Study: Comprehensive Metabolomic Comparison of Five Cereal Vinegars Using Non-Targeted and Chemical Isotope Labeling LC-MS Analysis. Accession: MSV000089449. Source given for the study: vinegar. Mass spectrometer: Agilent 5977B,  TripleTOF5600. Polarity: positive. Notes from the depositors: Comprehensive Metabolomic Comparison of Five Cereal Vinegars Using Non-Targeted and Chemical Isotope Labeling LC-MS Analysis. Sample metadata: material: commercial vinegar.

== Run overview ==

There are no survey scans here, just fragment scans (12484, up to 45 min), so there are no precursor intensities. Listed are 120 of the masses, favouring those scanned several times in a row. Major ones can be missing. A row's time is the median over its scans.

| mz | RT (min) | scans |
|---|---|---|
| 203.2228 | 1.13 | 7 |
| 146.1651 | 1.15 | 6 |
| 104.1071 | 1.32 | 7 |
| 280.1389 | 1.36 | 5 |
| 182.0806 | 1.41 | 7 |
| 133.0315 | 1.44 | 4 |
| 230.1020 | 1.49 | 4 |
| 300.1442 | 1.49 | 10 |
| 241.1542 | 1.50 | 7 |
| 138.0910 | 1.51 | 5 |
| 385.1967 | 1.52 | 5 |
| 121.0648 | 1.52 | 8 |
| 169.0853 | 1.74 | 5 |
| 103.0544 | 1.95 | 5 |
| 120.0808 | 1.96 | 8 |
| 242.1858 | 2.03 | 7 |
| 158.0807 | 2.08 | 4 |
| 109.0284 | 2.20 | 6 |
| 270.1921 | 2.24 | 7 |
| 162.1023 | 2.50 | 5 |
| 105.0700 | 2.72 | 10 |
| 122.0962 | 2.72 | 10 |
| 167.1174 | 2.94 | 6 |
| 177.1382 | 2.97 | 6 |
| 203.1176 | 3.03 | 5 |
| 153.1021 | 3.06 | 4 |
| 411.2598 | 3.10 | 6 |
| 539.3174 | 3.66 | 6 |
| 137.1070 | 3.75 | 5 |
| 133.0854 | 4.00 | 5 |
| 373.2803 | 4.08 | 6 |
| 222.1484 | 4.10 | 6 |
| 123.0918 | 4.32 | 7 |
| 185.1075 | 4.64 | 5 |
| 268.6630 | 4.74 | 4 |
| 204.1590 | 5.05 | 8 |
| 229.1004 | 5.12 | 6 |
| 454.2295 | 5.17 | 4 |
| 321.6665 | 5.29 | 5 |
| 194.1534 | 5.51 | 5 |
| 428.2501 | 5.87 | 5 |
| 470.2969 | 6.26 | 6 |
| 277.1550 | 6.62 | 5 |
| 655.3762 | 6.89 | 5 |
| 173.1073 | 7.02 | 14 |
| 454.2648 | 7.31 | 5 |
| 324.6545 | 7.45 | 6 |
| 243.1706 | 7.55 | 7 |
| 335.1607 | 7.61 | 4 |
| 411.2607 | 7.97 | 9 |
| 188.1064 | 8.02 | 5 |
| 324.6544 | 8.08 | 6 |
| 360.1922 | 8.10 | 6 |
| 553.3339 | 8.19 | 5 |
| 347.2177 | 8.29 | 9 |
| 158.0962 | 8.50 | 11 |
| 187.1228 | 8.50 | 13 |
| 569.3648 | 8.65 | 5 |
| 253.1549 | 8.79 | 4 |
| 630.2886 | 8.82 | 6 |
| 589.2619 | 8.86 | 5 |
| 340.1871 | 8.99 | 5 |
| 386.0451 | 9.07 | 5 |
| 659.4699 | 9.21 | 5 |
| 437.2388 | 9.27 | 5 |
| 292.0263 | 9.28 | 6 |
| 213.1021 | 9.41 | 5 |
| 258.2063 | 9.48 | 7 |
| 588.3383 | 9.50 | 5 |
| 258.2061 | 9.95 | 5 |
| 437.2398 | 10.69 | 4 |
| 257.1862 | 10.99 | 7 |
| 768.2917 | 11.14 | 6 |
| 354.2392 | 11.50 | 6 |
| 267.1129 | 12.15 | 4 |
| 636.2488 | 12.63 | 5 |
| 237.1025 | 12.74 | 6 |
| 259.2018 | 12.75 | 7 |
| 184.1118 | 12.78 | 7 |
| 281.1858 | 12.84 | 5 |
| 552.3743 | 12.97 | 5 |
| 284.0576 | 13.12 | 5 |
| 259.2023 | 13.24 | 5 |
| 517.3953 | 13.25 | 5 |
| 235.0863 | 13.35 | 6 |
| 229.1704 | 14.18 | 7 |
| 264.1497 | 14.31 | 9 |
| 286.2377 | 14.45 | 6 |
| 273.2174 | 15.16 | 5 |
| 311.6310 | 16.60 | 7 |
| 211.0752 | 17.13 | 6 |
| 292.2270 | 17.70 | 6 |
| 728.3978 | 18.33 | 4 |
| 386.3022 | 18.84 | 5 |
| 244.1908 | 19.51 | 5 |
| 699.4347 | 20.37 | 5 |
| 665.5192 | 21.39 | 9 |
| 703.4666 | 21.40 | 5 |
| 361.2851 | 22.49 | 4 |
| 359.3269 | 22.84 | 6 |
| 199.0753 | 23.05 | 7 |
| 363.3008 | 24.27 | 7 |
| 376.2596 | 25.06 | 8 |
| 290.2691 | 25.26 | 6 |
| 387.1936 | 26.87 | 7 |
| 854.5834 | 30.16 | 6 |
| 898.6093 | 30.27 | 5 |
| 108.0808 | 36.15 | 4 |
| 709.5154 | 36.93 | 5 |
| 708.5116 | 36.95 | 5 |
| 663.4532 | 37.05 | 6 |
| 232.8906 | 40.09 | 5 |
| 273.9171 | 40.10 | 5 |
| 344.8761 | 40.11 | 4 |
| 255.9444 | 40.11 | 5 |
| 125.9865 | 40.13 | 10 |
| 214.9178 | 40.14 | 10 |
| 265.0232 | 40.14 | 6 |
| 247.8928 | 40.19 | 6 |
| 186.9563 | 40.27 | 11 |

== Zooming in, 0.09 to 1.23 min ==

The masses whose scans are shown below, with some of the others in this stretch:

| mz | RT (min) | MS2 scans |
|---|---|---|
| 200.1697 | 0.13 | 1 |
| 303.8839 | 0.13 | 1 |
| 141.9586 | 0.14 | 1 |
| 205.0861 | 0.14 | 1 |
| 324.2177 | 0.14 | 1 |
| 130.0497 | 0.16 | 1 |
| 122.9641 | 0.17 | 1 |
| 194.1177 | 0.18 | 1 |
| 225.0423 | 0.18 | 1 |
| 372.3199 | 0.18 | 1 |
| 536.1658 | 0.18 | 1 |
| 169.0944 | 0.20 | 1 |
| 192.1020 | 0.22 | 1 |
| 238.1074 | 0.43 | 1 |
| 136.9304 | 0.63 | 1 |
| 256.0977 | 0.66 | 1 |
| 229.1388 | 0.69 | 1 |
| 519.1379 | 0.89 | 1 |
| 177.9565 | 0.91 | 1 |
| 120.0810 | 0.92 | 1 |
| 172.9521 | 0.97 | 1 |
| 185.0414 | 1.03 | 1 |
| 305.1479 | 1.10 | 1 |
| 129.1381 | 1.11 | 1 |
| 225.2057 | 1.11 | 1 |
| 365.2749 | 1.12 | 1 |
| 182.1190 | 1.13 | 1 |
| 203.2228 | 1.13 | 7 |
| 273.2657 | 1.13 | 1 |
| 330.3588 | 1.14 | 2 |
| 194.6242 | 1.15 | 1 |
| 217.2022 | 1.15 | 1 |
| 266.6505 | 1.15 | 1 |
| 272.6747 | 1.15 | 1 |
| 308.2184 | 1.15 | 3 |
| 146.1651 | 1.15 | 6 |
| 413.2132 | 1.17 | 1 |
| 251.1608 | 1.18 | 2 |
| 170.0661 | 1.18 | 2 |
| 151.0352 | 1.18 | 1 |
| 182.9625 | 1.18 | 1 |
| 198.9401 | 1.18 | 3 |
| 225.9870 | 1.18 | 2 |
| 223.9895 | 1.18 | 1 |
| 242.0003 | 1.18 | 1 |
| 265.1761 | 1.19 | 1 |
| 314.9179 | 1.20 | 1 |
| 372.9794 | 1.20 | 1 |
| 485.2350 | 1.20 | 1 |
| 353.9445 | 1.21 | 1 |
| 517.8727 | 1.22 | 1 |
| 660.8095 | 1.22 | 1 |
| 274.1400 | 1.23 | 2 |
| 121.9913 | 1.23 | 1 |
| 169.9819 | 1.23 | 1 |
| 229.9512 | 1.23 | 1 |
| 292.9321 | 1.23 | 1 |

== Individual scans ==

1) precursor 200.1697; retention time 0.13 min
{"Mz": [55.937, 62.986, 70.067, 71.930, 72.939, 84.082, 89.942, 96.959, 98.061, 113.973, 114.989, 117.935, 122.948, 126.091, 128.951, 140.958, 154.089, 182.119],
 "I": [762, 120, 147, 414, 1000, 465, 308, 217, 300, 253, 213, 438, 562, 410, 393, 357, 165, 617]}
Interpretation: No confident formula. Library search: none.

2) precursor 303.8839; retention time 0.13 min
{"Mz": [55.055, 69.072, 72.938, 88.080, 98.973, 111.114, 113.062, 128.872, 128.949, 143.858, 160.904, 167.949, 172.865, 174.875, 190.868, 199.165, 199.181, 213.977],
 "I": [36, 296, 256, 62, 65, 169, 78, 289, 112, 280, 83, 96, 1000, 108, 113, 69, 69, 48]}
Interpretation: Likely inorganic or metal-containing ion.

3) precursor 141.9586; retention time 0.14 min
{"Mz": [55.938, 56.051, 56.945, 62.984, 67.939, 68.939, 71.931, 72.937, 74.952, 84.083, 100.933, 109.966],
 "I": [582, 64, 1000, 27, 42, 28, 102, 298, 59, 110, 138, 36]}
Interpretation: Likely inorganic or metal-containing ion.

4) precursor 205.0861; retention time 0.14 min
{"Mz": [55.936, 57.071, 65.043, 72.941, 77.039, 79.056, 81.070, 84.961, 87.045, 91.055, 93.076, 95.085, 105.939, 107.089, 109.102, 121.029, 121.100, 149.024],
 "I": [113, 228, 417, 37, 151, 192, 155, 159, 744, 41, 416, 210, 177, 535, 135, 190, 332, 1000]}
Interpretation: Losses from the precursor: C4H8 to 149.024. Assigned ions: 149.024 C8H5O3+, 87.045 C4H7O2+. C12H13O3+; most likely C12H12O3 as [M+H]+. No structure assigned.
Chance of each structure for C12H14O4 [M+H-H2O]+:
- Monobutyl phthalate, CCCCOC(=O)c1ccccc1C(=O)O 14%
- other 86%

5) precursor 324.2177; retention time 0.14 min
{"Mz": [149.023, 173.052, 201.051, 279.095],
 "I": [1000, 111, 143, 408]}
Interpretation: C18H30NO4+; most likely C18H26O4 as [M+NH4]+. No structure assigned. Class: Benzene and substituted derivatives.

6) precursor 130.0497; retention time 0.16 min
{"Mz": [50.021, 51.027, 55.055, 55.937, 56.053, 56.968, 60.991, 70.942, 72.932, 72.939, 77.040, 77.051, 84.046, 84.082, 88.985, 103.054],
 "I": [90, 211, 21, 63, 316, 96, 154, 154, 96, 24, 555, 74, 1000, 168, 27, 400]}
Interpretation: Losses from the precursor: CH2O2 to 84.046. Peaks explained: 84.046 C4H6NO+, 60.991 CHO3+. The ion is C5H8NO3+.

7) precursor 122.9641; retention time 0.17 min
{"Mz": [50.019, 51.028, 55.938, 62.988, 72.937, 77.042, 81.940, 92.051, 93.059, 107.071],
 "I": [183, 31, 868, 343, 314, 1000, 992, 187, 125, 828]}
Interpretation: Likely inorganic or metal-containing ion.

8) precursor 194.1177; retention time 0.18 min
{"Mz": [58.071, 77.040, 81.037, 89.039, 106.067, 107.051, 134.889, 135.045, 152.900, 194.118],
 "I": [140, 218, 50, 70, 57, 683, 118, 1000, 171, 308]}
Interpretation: Losses from the precursor: C3H9N to 135.045. Ion formula probably C11H16NO2+. This spectrum alone may not be enough to confirm it.

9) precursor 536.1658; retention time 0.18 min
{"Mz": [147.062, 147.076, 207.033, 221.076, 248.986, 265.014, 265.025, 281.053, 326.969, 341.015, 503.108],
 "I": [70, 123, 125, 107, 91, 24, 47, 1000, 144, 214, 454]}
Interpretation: Likely siloxane background ion.

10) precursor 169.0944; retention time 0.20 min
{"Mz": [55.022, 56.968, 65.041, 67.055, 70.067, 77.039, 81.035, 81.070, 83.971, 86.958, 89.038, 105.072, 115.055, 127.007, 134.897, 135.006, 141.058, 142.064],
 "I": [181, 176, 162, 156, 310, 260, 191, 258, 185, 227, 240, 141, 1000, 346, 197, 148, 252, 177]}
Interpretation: No confident formula. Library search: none.

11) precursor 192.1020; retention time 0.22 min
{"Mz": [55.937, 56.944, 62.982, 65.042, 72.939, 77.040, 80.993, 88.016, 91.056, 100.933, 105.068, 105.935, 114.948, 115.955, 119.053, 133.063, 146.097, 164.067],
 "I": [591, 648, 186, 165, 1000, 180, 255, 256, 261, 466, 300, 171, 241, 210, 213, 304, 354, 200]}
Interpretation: Losses from the precursor: CH2O2 to 146.097. Fragments: 146.097 C10H12N+, 77.040 C6H5+. Ion formula probably C11H14NO2+. Some main peaks are unassigned, so the spectrum may be mixed.

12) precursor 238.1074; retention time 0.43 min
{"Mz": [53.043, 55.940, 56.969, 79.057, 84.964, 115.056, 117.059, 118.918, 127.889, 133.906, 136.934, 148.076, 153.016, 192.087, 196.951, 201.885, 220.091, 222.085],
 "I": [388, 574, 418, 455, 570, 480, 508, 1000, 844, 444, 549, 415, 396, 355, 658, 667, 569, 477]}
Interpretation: No confident formula. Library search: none.

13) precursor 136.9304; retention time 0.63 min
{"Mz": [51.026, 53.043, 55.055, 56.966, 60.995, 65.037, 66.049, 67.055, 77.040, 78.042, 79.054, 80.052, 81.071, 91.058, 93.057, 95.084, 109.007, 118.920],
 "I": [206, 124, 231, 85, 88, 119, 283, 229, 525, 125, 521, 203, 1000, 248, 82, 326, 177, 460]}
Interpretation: Losses from the precursor: H2O to 118.920. No confident formula. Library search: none.

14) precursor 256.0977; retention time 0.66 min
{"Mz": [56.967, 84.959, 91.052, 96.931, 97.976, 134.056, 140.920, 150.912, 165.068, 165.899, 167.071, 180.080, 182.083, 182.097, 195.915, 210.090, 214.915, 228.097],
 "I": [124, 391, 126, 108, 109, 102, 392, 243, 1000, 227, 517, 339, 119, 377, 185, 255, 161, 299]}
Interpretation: Losses from the precursor: C2H2O3 to 182.097. Fragments: 210.090 C14H12NO+, 182.097 C13H12N+, 180.080 C13H10N+, 167.071 C9H11O3+. C15H14NO3+; most likely C15H13NO3 as [M+H]+. No structure assigned.

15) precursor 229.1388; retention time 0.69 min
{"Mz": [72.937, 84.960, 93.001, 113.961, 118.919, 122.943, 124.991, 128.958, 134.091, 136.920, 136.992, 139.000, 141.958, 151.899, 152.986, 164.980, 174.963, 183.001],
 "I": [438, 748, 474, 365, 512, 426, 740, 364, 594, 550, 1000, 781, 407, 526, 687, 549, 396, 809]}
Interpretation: No confident formula. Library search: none.

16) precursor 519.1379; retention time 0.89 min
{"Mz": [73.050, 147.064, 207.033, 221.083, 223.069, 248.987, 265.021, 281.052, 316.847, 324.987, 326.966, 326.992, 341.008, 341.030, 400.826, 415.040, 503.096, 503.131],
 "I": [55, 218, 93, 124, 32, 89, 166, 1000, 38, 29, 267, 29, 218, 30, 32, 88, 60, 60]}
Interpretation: Likely siloxane background ion.

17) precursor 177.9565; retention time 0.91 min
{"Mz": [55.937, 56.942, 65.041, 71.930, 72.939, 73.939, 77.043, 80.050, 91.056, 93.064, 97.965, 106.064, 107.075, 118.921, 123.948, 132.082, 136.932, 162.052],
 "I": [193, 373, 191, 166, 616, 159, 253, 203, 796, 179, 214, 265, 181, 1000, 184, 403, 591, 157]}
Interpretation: No confident formula. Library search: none.

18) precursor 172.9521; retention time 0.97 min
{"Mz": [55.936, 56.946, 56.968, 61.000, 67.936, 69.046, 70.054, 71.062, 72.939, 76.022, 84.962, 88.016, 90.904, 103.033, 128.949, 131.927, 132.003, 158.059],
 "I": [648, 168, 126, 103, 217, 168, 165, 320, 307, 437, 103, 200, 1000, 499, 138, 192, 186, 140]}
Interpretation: No confident formula. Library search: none.

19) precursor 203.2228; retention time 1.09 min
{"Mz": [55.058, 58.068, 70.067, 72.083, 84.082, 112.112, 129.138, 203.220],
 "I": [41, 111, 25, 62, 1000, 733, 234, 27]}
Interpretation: Ion formula probably C10H27N4+. This scan alone may not settle the call.

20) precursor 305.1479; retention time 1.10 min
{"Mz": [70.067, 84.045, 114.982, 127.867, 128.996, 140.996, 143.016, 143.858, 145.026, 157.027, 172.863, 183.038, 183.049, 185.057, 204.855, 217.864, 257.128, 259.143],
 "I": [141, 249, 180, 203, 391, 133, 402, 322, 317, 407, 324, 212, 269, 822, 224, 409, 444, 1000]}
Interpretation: Losses from the precursor: CH2O2 to 259.143. Small ions: 84.045 C4H6NO+. No confident formula. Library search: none.

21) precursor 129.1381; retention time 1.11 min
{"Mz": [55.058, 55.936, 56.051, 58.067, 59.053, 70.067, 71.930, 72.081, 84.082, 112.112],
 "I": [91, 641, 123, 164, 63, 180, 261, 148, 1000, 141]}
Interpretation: Losses from the precursor: NH3 to 112.112. The ion is C7H17N2+. This scan alone may not settle the call.

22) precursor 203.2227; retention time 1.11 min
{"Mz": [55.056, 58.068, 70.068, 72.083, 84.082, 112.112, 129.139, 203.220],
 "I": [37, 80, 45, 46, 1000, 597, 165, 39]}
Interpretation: The ion is C10H27N4+. This scan alone may not settle the call. Some main peaks are unassigned, so the spectrum may be mixed.

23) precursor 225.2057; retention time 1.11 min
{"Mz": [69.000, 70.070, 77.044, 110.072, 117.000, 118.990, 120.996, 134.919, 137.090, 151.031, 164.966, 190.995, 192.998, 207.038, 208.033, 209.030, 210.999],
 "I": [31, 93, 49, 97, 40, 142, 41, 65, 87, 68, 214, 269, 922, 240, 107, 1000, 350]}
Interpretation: The ion is C10H26N4Na+. This ion alone may not settle the call. Some main peaks are unassigned, so the spectrum may be mixed.

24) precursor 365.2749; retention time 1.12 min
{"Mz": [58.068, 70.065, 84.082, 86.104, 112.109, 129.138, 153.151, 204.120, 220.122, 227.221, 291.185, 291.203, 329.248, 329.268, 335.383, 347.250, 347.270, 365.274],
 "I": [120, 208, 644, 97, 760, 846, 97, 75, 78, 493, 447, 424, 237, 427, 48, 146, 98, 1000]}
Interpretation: The ion is C16H37N4O5+. This scan alone may not settle the call.

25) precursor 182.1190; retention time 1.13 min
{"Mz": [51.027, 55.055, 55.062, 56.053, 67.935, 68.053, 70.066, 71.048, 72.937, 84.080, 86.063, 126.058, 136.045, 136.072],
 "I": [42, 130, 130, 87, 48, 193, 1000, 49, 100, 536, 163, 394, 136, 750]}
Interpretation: Small ions: 70.066 C4H8N+, 55.055 C4H7+. No confident formula. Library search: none.

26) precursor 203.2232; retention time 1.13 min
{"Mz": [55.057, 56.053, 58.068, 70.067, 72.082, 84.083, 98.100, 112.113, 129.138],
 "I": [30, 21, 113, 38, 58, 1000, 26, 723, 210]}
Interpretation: The ion is C10H27N4+. This scan alone may not settle the call. Some main peaks are unassigned, so the spectrum may be mixed.

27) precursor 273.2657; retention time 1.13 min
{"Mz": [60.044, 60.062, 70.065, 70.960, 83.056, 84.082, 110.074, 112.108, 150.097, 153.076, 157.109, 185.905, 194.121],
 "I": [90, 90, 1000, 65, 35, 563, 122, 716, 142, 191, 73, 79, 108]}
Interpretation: Small ions: 84.082 C5H10N+, 70.065 C4H8N+, 60.044 C2H6NO+. No confident formula. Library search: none.

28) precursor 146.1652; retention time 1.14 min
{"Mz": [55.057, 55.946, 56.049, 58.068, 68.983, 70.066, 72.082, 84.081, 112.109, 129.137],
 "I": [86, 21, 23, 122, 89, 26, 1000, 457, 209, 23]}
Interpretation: Losses: H3N (ammonia) to 129.137. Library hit: spermidine; C7H19N3; [M+H]+; NCCCCNCCCN. Compound class: Organic nitrogen compounds > Organonitrogen compounds.

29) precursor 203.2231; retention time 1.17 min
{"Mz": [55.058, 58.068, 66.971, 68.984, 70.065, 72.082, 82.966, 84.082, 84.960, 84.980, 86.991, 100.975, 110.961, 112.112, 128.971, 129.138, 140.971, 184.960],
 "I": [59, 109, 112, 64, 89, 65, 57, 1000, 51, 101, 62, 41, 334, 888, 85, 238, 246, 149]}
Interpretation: Fragments: 129.138 C7H17N2+, 84.082 C5H10N+, 70.065 C4H8N+. Likely Spermine, NCCCNCCCCNCCCN or a close isomer (C10H26N4, [M+H]+). Some main peaks are unassigned, so the spectrum may be mixed.

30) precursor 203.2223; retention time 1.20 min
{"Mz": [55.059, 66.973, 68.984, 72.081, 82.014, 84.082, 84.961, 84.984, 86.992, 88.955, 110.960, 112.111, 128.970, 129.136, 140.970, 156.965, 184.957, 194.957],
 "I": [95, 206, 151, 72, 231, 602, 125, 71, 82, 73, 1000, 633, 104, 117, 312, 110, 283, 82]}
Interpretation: Fragments: 84.082 C5H10N+, 72.081 C4H10N+. The ion is C10H27N4+. Some main peaks are unassigned, so the spectrum may be mixed.

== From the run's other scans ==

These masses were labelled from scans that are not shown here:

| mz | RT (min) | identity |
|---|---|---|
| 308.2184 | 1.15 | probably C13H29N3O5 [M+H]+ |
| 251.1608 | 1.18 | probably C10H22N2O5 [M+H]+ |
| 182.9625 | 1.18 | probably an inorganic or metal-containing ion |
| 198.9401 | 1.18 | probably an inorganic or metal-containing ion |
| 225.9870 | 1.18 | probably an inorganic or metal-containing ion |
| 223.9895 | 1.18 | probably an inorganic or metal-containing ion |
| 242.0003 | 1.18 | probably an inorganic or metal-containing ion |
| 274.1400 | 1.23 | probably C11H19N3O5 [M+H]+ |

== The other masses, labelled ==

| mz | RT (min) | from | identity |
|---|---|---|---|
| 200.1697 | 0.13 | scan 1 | unknown |
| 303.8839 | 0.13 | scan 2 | probably an inorganic or metal-containing ion |
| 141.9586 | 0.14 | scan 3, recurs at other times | probably an inorganic or metal-containing ion (perhaps background, or a peak's tail) |
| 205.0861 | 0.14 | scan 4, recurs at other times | probably C12H12O3 [M+H]+ (perhaps background, or a peak's tail) |
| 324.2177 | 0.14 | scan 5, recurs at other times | probably C18H26O4 [M+NH4]+ (perhaps background, or a peak's tail) |
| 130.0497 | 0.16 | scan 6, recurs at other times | probably C5H8NO3+ (perhaps background, or a peak's tail) |
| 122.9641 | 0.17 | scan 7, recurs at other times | probably an inorganic or metal-containing ion (perhaps background, or a peak's tail) |
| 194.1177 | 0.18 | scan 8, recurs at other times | tentatively C11H16NO2+ (perhaps background, or a peak's tail) |
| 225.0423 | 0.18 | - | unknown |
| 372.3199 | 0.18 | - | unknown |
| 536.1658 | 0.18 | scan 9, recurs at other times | probably a siloxane background ion (perhaps background, or a peak's tail) |
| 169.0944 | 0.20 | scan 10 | unknown |
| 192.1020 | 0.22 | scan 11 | tentatively C11H14NO2+ (the spectrum may be mixed) |
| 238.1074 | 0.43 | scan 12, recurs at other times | unknown (perhaps background, or a peak's tail) |
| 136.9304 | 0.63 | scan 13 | unknown |
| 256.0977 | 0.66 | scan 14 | probably C15H13NO3 [M+H]+ |
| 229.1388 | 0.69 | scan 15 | unknown |
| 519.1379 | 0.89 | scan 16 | probably a siloxane background ion |
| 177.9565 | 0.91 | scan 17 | unknown |
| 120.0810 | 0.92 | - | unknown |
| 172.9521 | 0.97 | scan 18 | unknown |
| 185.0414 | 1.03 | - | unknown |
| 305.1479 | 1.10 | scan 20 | unknown |
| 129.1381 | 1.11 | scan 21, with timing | probably [M+H-NH3]+ of the molecule that gives 146.1651 (putatively spermidine) |
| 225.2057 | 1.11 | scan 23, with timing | probably [M+Na]+ of the molecule that gives 203.2228 (likely Spermine or an isomer) |
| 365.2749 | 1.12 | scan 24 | probably C16H37N4O5+ |
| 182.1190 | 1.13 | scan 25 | unknown |
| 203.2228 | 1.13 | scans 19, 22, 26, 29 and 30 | likely Spermine or an isomer, C10H26N4 [M+H]+ (the spectrum may be mixed) |
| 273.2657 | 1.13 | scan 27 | unknown |
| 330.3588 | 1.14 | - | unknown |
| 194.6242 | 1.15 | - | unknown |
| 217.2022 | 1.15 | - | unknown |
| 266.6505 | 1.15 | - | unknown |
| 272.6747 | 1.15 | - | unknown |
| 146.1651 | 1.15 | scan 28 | putatively spermidine, C7H19N3 [M+H]+ |
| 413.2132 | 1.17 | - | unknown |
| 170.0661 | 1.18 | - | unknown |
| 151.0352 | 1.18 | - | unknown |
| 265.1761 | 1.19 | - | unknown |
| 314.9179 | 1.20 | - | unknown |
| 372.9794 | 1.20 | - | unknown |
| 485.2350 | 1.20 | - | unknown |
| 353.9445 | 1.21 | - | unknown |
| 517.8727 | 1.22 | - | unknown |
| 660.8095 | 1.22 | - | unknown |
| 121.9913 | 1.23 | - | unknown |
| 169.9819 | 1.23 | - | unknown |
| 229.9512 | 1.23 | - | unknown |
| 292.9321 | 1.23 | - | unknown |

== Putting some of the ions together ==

- At 1.13 min, 2 masses probably come from one molecule, likely Spermine or an isomer (C10H26N4): 203.2228 [M+H]+ and 225.2057 [M+Na]+.
- At 1.15 min, 2 masses probably come from one molecule, putatively spermidine (C7H19N3): 146.1651 [M+H]+ and 129.1381 [M+H-NH3]+.